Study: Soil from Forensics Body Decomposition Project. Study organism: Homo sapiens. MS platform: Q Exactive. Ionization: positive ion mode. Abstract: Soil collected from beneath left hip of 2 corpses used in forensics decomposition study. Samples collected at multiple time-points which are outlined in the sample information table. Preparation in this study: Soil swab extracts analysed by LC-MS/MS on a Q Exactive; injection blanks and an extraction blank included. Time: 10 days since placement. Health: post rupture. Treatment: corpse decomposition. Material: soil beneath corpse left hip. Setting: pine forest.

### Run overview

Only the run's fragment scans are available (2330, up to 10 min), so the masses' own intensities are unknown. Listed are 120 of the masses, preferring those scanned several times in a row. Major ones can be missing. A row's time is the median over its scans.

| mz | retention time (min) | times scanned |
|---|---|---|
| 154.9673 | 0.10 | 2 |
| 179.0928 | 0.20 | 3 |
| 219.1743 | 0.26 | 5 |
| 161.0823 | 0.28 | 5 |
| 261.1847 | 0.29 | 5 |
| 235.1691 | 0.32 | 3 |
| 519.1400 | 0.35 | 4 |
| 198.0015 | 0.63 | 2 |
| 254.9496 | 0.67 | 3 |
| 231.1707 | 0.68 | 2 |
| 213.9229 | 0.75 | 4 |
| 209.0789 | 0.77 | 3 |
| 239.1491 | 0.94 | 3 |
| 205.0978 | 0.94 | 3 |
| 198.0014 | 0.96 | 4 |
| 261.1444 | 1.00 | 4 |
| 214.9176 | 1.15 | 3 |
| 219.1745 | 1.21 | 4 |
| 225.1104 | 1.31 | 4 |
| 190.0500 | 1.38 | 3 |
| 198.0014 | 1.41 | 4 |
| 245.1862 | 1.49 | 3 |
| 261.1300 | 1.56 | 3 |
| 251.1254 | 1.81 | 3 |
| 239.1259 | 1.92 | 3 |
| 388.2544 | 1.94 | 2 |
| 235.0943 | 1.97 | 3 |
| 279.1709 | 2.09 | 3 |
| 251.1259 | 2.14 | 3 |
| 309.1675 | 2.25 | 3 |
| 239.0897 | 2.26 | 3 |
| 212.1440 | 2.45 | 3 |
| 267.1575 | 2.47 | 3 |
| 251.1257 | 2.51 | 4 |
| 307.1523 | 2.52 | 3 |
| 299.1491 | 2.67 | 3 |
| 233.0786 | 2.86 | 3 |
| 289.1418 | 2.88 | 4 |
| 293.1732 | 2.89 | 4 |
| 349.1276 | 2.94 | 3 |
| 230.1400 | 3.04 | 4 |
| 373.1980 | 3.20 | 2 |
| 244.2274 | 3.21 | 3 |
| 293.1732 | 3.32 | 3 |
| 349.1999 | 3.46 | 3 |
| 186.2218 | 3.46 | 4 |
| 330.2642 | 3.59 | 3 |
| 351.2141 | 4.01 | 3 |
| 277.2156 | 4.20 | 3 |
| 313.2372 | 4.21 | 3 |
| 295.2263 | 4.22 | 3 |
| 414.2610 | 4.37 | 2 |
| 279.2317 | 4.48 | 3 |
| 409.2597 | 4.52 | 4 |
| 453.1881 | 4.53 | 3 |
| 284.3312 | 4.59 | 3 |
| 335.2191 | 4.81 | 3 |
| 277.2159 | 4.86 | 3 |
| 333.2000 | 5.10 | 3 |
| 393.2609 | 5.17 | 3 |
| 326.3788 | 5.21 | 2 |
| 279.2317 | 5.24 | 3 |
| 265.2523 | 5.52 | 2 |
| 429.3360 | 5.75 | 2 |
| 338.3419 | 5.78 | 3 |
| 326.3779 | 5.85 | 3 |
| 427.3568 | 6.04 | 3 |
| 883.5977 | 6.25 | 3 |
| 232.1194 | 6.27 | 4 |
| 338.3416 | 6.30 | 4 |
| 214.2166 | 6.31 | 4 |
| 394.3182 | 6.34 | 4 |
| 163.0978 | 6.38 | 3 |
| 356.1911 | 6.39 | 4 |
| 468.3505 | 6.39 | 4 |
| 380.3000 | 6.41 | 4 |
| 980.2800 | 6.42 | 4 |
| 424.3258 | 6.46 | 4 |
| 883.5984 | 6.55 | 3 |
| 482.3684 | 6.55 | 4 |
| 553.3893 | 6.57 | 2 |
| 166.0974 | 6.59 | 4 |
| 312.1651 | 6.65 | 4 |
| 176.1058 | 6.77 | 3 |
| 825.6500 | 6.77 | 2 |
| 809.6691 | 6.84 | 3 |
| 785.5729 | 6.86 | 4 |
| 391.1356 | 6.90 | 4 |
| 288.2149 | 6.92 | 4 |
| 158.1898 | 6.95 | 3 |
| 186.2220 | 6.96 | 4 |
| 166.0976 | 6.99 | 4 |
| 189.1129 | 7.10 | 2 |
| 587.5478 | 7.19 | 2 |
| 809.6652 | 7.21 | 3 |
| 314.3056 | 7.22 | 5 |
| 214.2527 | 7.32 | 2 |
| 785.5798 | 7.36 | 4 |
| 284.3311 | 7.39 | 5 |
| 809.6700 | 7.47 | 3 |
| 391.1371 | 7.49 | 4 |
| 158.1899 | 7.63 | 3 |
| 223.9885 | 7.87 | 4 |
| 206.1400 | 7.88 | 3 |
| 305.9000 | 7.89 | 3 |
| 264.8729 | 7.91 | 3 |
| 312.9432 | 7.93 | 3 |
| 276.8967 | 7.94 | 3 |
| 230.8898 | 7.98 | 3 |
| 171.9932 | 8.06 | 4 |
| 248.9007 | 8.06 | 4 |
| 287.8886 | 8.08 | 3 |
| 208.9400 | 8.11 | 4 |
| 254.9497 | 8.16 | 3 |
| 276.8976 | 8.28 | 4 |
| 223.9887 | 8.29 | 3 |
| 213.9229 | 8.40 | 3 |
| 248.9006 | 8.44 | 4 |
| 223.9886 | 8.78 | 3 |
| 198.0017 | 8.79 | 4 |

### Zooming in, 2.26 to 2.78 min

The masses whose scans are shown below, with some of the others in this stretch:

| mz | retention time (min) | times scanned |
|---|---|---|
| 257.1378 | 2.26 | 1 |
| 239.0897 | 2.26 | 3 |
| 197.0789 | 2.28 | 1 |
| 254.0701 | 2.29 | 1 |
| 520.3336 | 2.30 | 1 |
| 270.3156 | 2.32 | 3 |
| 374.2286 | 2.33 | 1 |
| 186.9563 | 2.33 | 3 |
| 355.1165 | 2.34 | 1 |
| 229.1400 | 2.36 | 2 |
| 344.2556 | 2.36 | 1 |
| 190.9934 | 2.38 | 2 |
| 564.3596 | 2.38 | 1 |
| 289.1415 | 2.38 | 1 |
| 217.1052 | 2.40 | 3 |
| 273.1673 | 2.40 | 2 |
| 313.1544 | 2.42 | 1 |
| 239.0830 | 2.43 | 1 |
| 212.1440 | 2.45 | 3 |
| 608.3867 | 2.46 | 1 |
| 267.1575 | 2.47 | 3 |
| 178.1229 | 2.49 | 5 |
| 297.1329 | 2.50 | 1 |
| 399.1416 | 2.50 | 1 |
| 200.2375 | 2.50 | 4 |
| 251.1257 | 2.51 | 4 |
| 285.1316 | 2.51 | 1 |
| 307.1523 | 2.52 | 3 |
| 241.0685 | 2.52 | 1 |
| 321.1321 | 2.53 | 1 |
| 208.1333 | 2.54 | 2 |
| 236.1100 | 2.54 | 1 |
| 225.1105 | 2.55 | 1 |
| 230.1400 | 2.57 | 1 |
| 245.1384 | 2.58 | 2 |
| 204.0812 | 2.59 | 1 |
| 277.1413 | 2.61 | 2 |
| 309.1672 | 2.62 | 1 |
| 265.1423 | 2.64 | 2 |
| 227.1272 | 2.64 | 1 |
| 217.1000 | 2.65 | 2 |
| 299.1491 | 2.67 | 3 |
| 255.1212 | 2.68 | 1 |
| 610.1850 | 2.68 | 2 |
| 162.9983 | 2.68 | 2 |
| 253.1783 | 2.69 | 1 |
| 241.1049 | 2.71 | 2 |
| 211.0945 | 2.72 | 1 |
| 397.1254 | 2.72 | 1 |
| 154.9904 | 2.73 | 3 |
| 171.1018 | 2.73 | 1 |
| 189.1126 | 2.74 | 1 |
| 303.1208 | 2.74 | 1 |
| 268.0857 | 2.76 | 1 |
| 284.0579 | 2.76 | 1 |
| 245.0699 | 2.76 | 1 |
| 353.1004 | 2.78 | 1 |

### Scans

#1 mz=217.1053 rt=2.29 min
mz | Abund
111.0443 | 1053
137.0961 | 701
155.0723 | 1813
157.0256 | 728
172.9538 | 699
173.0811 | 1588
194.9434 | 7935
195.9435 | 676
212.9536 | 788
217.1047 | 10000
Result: Reads as inorganic or metal-containing ion. This scan alone may not settle the call.

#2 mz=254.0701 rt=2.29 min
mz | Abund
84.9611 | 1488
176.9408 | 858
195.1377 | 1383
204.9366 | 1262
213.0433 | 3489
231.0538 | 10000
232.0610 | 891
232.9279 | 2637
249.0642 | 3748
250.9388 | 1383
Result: Reads as metal adduct ion. This scan alone may not settle the call.

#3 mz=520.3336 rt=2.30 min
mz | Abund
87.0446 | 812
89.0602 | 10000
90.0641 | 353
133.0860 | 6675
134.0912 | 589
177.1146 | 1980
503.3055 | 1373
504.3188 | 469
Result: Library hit: undecaethylene glycol; C22H46O12; [M+NH4]+; OCCOCCOCCOCCOCCOCCOCCOCCOCCOCCOCCO. Compound class: Organooxygen compounds.
Peak formulas, by exact mass: 503.3055 = C22H47O12+ (loss of NH3); 177.1146 = C11H15NO+•; 133.0860 = C6H13O3+ (*CCOCCOCCO); 89.0602 = C4H9O2+ (*CCOCCO); 87.0446 = C4H7O2+

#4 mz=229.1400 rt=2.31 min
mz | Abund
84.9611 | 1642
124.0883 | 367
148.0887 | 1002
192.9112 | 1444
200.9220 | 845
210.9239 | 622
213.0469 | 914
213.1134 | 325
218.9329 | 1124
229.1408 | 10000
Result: No formula scored well. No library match.

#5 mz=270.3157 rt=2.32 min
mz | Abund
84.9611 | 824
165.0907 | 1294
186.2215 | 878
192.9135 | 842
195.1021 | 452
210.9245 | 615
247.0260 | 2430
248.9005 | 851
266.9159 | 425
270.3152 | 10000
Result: Tentative composition C18H40N+. This scan alone may not settle the call.

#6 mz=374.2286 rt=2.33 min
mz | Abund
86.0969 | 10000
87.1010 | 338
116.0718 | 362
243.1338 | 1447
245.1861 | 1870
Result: Tentatively CC(C)CC(NC(=O)C(CC(C)C)NC(=O)CCC(N)C(=O)O)C(=O)O or a related isomer (C17H31N3O6, [M+H]+). Class: Carboxylic acids and derivatives.
Chance of each structure for C17H31N3O6 [M+H]+: CC(C)CC(NC(=O)C(CC(C)C)NC(=O)CCC(N)C(=O)O)C(=O)O: 41%; CCCCC(NC(=O)C(CC(C)C)NC(=O)CCC(N)C(=O)O)C(=O)O: 4%; other: 55%
Peak formulas, by exact mass: 245.1861 = C12H25N2O3+; 243.1338 = C11H19N2O4+; 86.0969 = C5H12N+

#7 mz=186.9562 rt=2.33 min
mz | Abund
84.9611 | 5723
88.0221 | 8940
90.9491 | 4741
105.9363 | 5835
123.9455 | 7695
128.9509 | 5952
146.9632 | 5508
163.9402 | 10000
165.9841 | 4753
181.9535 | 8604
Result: Reads as inorganic or metal-containing ion.

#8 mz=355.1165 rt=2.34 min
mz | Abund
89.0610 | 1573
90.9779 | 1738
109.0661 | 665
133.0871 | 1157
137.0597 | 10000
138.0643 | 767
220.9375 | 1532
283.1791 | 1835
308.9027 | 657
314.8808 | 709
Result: Small ions: 133.0871 C6H13O3+, 109.0661 C7H9O+. No formula scored well. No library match.

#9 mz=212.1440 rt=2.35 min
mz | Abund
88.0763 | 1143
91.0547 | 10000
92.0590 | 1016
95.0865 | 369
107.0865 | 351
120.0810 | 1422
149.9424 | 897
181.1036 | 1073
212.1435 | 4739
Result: Likely dibemethine, CN(Cc1ccccc1)Cc1ccccc1 (C15H17N, [M+H]+). Class: Benzene and substituted derivatives.
Chance of each structure for C15H17N [M+H]+: dibemethine, CN(Cc1ccccc1)Cc1ccccc1: 77%; other: 23%
Peak formulas, by exact mass: 212.1435 = precursor; 120.0810 = C8H10N+ (*N(C)Cc1ccccc1); 91.0547 = C7H7+ benzyl/tropylium

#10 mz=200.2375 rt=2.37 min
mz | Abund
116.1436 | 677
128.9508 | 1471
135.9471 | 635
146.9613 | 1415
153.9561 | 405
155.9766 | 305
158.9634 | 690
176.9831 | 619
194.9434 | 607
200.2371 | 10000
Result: Reads as inorganic or metal-containing ion.

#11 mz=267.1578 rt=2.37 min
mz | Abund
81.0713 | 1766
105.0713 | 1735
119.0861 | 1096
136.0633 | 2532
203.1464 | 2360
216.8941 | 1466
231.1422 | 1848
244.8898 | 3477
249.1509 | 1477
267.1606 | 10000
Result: Composition C15H23O4+; not identified further. This scan alone may not settle the call.

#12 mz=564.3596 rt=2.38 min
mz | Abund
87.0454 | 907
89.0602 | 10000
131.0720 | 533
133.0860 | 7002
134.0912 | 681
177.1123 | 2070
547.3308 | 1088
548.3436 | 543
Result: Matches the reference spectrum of dodecaethylene glycol. Formula C24H50O13, ion [M+NH4]+, structure OCCOCCOCCOCCOCCOCCOCCOCCOCCOCCOCCOCCO. Belongs to Organic oxygen compounds > Organooxygen compounds.
Peak formulas, by exact mass: 547.3308 = C24H51O13+ (loss of NH3); 177.1123 = C8H17O4+ (*CCOCCOCCOCCO); 133.0860 = C6H13O3+ (*CCOCCOCCO); 89.0602 = C4H9O2+ (*CCOCCO)

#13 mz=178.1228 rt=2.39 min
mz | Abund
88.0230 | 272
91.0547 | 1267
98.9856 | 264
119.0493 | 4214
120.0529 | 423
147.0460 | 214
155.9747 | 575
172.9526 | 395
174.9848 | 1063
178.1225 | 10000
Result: Composition C11H16NO+; not identified further.
Peak formulas, by exact mass: 178.1225 = precursor; 119.0493 = C8H7O+ (loss of C3H9N); 91.0547 = C7H7+ (loss of C4H9NO)

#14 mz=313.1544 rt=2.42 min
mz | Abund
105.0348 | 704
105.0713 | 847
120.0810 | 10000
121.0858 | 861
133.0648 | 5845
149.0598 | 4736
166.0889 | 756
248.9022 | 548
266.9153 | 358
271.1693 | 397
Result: Tentatively Phe-Phe, NC(Cc1ccccc1)C(=O)NC(Cc1ccccc1)C(=O)O or a related isomer (C18H20N2O3, [M+H]+). Class: Carboxylic acids and derivatives.
Peak formulas, by exact mass: 149.0598 = C9H9O2+; 133.0648 = C9H9O+; 120.0810 = C8H10N+

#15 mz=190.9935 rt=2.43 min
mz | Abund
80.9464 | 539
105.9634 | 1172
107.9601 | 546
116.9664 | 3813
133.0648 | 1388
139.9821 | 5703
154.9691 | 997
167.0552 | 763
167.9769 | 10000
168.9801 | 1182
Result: Reads as inorganic or metal-containing ion.

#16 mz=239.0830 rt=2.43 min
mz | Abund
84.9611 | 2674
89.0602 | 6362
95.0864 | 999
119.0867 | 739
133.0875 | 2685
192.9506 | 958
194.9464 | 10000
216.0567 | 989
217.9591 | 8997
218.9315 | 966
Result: Small ions: 119.0867 C9H11+, 95.0864 C7H11+. No formula scored well. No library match.

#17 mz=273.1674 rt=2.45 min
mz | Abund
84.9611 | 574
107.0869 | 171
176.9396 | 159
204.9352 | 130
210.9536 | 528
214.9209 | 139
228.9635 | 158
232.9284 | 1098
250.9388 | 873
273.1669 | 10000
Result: Reads as inorganic or metal-containing ion.

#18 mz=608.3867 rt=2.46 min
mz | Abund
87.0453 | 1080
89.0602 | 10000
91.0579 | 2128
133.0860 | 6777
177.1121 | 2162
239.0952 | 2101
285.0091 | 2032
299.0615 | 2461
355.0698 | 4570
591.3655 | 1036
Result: Tentative composition C26H58NO14+. Class: Organooxygen compounds.
Peak formulas, by exact mass: 299.0615 = C9H15O11+; 239.0952 = C15H13NO2+•; 177.1121 = C8H17O4+; 133.0860 = C6H13O3+; 89.0602 = C4H9O2+; 87.0453 = C4H7O2+

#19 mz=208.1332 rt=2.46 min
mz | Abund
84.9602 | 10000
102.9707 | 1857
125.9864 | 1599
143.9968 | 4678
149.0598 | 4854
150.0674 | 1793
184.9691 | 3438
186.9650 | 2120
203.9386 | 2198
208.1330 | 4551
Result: Tentative composition C12H18NO2+. This scan alone may not settle the call. Some main peaks are unassigned, so the spectrum may be mixed.

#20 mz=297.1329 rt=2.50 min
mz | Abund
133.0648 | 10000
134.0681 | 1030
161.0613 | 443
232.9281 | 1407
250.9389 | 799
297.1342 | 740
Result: Likely formula C15H20O6 ([M+H]+, ion C15H21O6+).
Peak formulas, by exact mass: 297.1342 = precursor; 133.0648 = C9H9O+

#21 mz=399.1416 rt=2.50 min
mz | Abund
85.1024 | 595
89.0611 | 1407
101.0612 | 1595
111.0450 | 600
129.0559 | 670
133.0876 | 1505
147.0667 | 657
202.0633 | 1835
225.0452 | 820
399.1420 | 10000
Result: Tentative composition C20H24NaO7+. This scan alone may not settle the call.

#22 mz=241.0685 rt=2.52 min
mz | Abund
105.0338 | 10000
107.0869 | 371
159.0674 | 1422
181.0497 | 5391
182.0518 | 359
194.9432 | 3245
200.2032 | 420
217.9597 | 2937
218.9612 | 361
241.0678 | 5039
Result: Likely triacetin, CC(=O)OCC(COC(C)=O)OC(C)=O (C9H14O6, [M+Na]+).
Chance of each structure for C9H14O6 [M+Na]+: triacetin, CC(=O)OCC(COC(C)=O)OC(C)=O: 71%; 1,1-diacetyloxypropan-2-yl acetate, CC(=O)OC(C)C(OC(C)=O)OC(C)=O: 5%; other: 24%
Peak formulas, by exact mass: 241.0678 = precursor; 181.0497 = C9H9O4+; 105.0338 = C7H5O+

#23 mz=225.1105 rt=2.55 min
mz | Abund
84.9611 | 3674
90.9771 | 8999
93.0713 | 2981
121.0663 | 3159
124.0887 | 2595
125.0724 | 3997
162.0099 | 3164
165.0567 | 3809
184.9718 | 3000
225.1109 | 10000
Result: Tentative composition C10H18NaO4+. This spectrum alone may not be enough to confirm it.

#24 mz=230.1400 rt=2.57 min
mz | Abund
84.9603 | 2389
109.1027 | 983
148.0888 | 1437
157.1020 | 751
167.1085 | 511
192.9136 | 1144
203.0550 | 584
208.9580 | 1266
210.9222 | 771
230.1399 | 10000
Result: Tentative composition C12H16N5+. This spectrum alone may not be enough to confirm it.

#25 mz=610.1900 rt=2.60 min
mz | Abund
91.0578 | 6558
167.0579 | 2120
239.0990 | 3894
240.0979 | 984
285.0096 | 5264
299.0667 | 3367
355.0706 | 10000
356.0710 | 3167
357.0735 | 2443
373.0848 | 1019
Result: Reads as siloxane background ion.

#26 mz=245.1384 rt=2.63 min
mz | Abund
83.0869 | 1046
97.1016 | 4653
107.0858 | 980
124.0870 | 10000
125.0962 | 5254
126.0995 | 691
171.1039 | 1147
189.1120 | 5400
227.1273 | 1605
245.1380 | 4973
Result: Composition C12H21O5+; not identified further. Another ion of the same compound would help confirm this.
Peak formulas, by exact mass: 245.1380 = precursor; 227.1273 = C12H19O4+ (loss of H2O); 189.1120 = C9H17O4+ (loss of C3H4O); 125.0962 = C8H13O+; 107.0858 = C8H11+; 97.1016 = C7H13+

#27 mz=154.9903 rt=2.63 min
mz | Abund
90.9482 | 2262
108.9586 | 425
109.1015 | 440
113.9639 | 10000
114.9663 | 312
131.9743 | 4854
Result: Reads as inorganic or metal-containing ion.

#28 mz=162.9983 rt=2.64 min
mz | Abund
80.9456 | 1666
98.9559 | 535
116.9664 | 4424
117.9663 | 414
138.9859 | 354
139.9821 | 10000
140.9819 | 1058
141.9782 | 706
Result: Reads as inorganic or metal-containing ion.

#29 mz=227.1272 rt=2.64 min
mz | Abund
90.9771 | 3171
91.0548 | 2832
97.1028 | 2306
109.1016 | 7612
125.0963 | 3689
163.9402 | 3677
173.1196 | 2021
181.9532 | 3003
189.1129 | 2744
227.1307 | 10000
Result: Small ions: 109.1016 C8H13+, 91.0548 C7H7+. Often a marker: 91.0548 (benzyl or tropylium); isomers are possible. No formula scored well. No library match.

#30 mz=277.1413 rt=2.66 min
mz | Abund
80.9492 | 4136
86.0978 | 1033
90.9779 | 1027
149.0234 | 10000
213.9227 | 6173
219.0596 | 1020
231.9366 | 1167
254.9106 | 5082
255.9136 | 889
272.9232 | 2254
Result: No formula scored well. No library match.

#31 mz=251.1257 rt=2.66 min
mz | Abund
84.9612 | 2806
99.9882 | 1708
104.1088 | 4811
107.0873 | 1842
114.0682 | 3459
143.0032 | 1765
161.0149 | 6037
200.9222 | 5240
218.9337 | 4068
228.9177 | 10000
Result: No formula scored well. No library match.

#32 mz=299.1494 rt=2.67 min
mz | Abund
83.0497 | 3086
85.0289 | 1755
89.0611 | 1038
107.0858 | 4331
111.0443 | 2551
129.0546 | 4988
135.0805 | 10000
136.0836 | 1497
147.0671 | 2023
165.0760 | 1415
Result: Likely formula C15H22O6 ([M+H]+, ion C15H23O6+).
Chance of each structure for C15H22O6 [M+H]+: Cc1ccc(C2OCC(O)C(C(O)C(O)CO)O2)cc1C: 17%; Cc1ccc(C2OC(CO)C(O)C(C(O)CO)O2)cc1C: 8%; Cc1ccc(C2OCC(O)C(C(O)C(O)CO)O2)c(C)c1: 6%; other: 69%
Peak formulas, by exact mass: 165.0760 = C6H13O5+; 135.0805 = C9H11O+; 129.0546 = C6H9O3+; 111.0443 = C6H7O2+; 107.0858 = C8H11+; 85.0289 = C4H5O2+; 83.0497 = C5H7O+

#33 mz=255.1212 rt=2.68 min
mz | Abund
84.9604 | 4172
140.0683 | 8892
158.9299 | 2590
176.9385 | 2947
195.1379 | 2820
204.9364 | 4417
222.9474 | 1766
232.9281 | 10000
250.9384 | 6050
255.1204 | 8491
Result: Tentative composition C11H20NaO5+. Another ion of the same compound would help confirm this. Some main peaks are unassigned, so the spectrum may be mixed.

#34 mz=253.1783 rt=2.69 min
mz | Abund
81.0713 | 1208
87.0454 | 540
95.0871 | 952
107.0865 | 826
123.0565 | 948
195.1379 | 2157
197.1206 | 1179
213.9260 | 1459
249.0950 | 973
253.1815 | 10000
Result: Tentative composition C15H25O3+. This scan alone may not settle the call.

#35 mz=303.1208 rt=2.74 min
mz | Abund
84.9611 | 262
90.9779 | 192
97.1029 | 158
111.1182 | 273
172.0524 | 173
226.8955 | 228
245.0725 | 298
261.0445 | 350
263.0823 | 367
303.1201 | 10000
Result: Tentative composition C15H20NaO5+. This scan alone may not settle the call.

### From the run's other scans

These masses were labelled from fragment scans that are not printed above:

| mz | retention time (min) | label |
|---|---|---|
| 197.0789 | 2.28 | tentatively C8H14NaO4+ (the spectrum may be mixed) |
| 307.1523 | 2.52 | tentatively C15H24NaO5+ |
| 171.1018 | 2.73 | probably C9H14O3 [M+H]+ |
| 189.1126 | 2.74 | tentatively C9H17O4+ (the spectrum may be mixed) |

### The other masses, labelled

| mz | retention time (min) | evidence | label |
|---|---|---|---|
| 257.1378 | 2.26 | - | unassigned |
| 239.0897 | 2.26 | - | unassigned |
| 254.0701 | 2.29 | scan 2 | probably a metal adduct ion |
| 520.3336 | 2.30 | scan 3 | putatively undecaethylene glycol, C22H46O12 [M+NH4]+, usually a lab contaminant |
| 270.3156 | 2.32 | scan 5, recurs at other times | tentatively C18H40N+ (perhaps background, or a peak's tail) |
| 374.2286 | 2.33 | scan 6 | tentatively CC(C)CC(NC(=O)C(CC(C)C)NC(=O)CCC(N)C(=O)O)C(=O)O or an isomer, C17H31N3O6 [M+H]+ |
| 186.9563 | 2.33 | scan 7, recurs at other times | probably an inorganic or metal-containing ion (perhaps background, or a peak's tail) |
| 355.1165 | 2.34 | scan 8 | unassigned |
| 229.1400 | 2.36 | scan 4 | unassigned |
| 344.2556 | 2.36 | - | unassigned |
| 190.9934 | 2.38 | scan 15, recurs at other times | probably an inorganic or metal-containing ion (perhaps background, or a peak's tail) |
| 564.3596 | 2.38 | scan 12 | putatively dodecaethylene glycol, C24H50O13 [M+NH4]+, usually a lab contaminant |
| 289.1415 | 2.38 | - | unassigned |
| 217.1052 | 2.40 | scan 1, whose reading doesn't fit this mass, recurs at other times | unassigned (perhaps background, or a peak's tail) |
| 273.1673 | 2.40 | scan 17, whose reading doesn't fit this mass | unassigned |
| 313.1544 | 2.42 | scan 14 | tentatively Phe-Phe or an isomer, C18H20N2O3 [M+H]+ |
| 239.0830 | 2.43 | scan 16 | unassigned |
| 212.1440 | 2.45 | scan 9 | likely dibemethine, C15H17N [M+H]+ |
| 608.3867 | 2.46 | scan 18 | tentatively C26H58NO14+ |
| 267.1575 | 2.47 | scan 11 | probably C15H23O4+ |
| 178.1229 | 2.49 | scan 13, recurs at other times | C11H16NO+ (perhaps background, or a peak's tail) |
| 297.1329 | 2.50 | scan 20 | probably C15H20O6 [M+H]+ |
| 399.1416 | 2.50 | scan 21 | tentatively C20H24NaO7+ |
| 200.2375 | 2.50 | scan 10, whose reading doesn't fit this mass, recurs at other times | unassigned (perhaps background, or a peak's tail) |
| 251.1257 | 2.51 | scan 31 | unassigned |
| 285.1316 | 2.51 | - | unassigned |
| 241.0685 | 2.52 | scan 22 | likely triacetin, C9H14O6 [M+Na]+ |
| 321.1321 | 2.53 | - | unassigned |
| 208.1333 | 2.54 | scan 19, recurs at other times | tentatively C12H18NO2+ (the spectrum may be mixed) (perhaps background, or a peak's tail) |
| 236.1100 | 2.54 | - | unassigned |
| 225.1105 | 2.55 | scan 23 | tentatively C10H18NaO4+ |
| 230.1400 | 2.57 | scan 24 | tentatively C12H16N5+ |
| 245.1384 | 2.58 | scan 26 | probably C12H21O5+ |
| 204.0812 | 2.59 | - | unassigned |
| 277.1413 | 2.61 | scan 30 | unassigned |
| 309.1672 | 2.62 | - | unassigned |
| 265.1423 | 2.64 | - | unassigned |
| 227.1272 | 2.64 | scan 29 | unassigned |
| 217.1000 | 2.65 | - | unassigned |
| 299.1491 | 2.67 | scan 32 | probably C15H22O6 [M+H]+ |
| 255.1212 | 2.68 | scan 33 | tentatively C11H20NaO5+ (the spectrum may be mixed) |
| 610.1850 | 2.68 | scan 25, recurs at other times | probably a siloxane background ion (perhaps background, or a peak's tail) |
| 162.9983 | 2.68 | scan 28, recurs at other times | probably an inorganic or metal-containing ion (perhaps background, or a peak's tail) |
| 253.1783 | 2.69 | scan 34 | tentatively C15H25O3+ |
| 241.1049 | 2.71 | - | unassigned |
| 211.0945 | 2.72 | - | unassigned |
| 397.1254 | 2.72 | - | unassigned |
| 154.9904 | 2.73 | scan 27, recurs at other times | probably an inorganic or metal-containing ion (perhaps background, or a peak's tail) |
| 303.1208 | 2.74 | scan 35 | tentatively C15H20NaO5+ |
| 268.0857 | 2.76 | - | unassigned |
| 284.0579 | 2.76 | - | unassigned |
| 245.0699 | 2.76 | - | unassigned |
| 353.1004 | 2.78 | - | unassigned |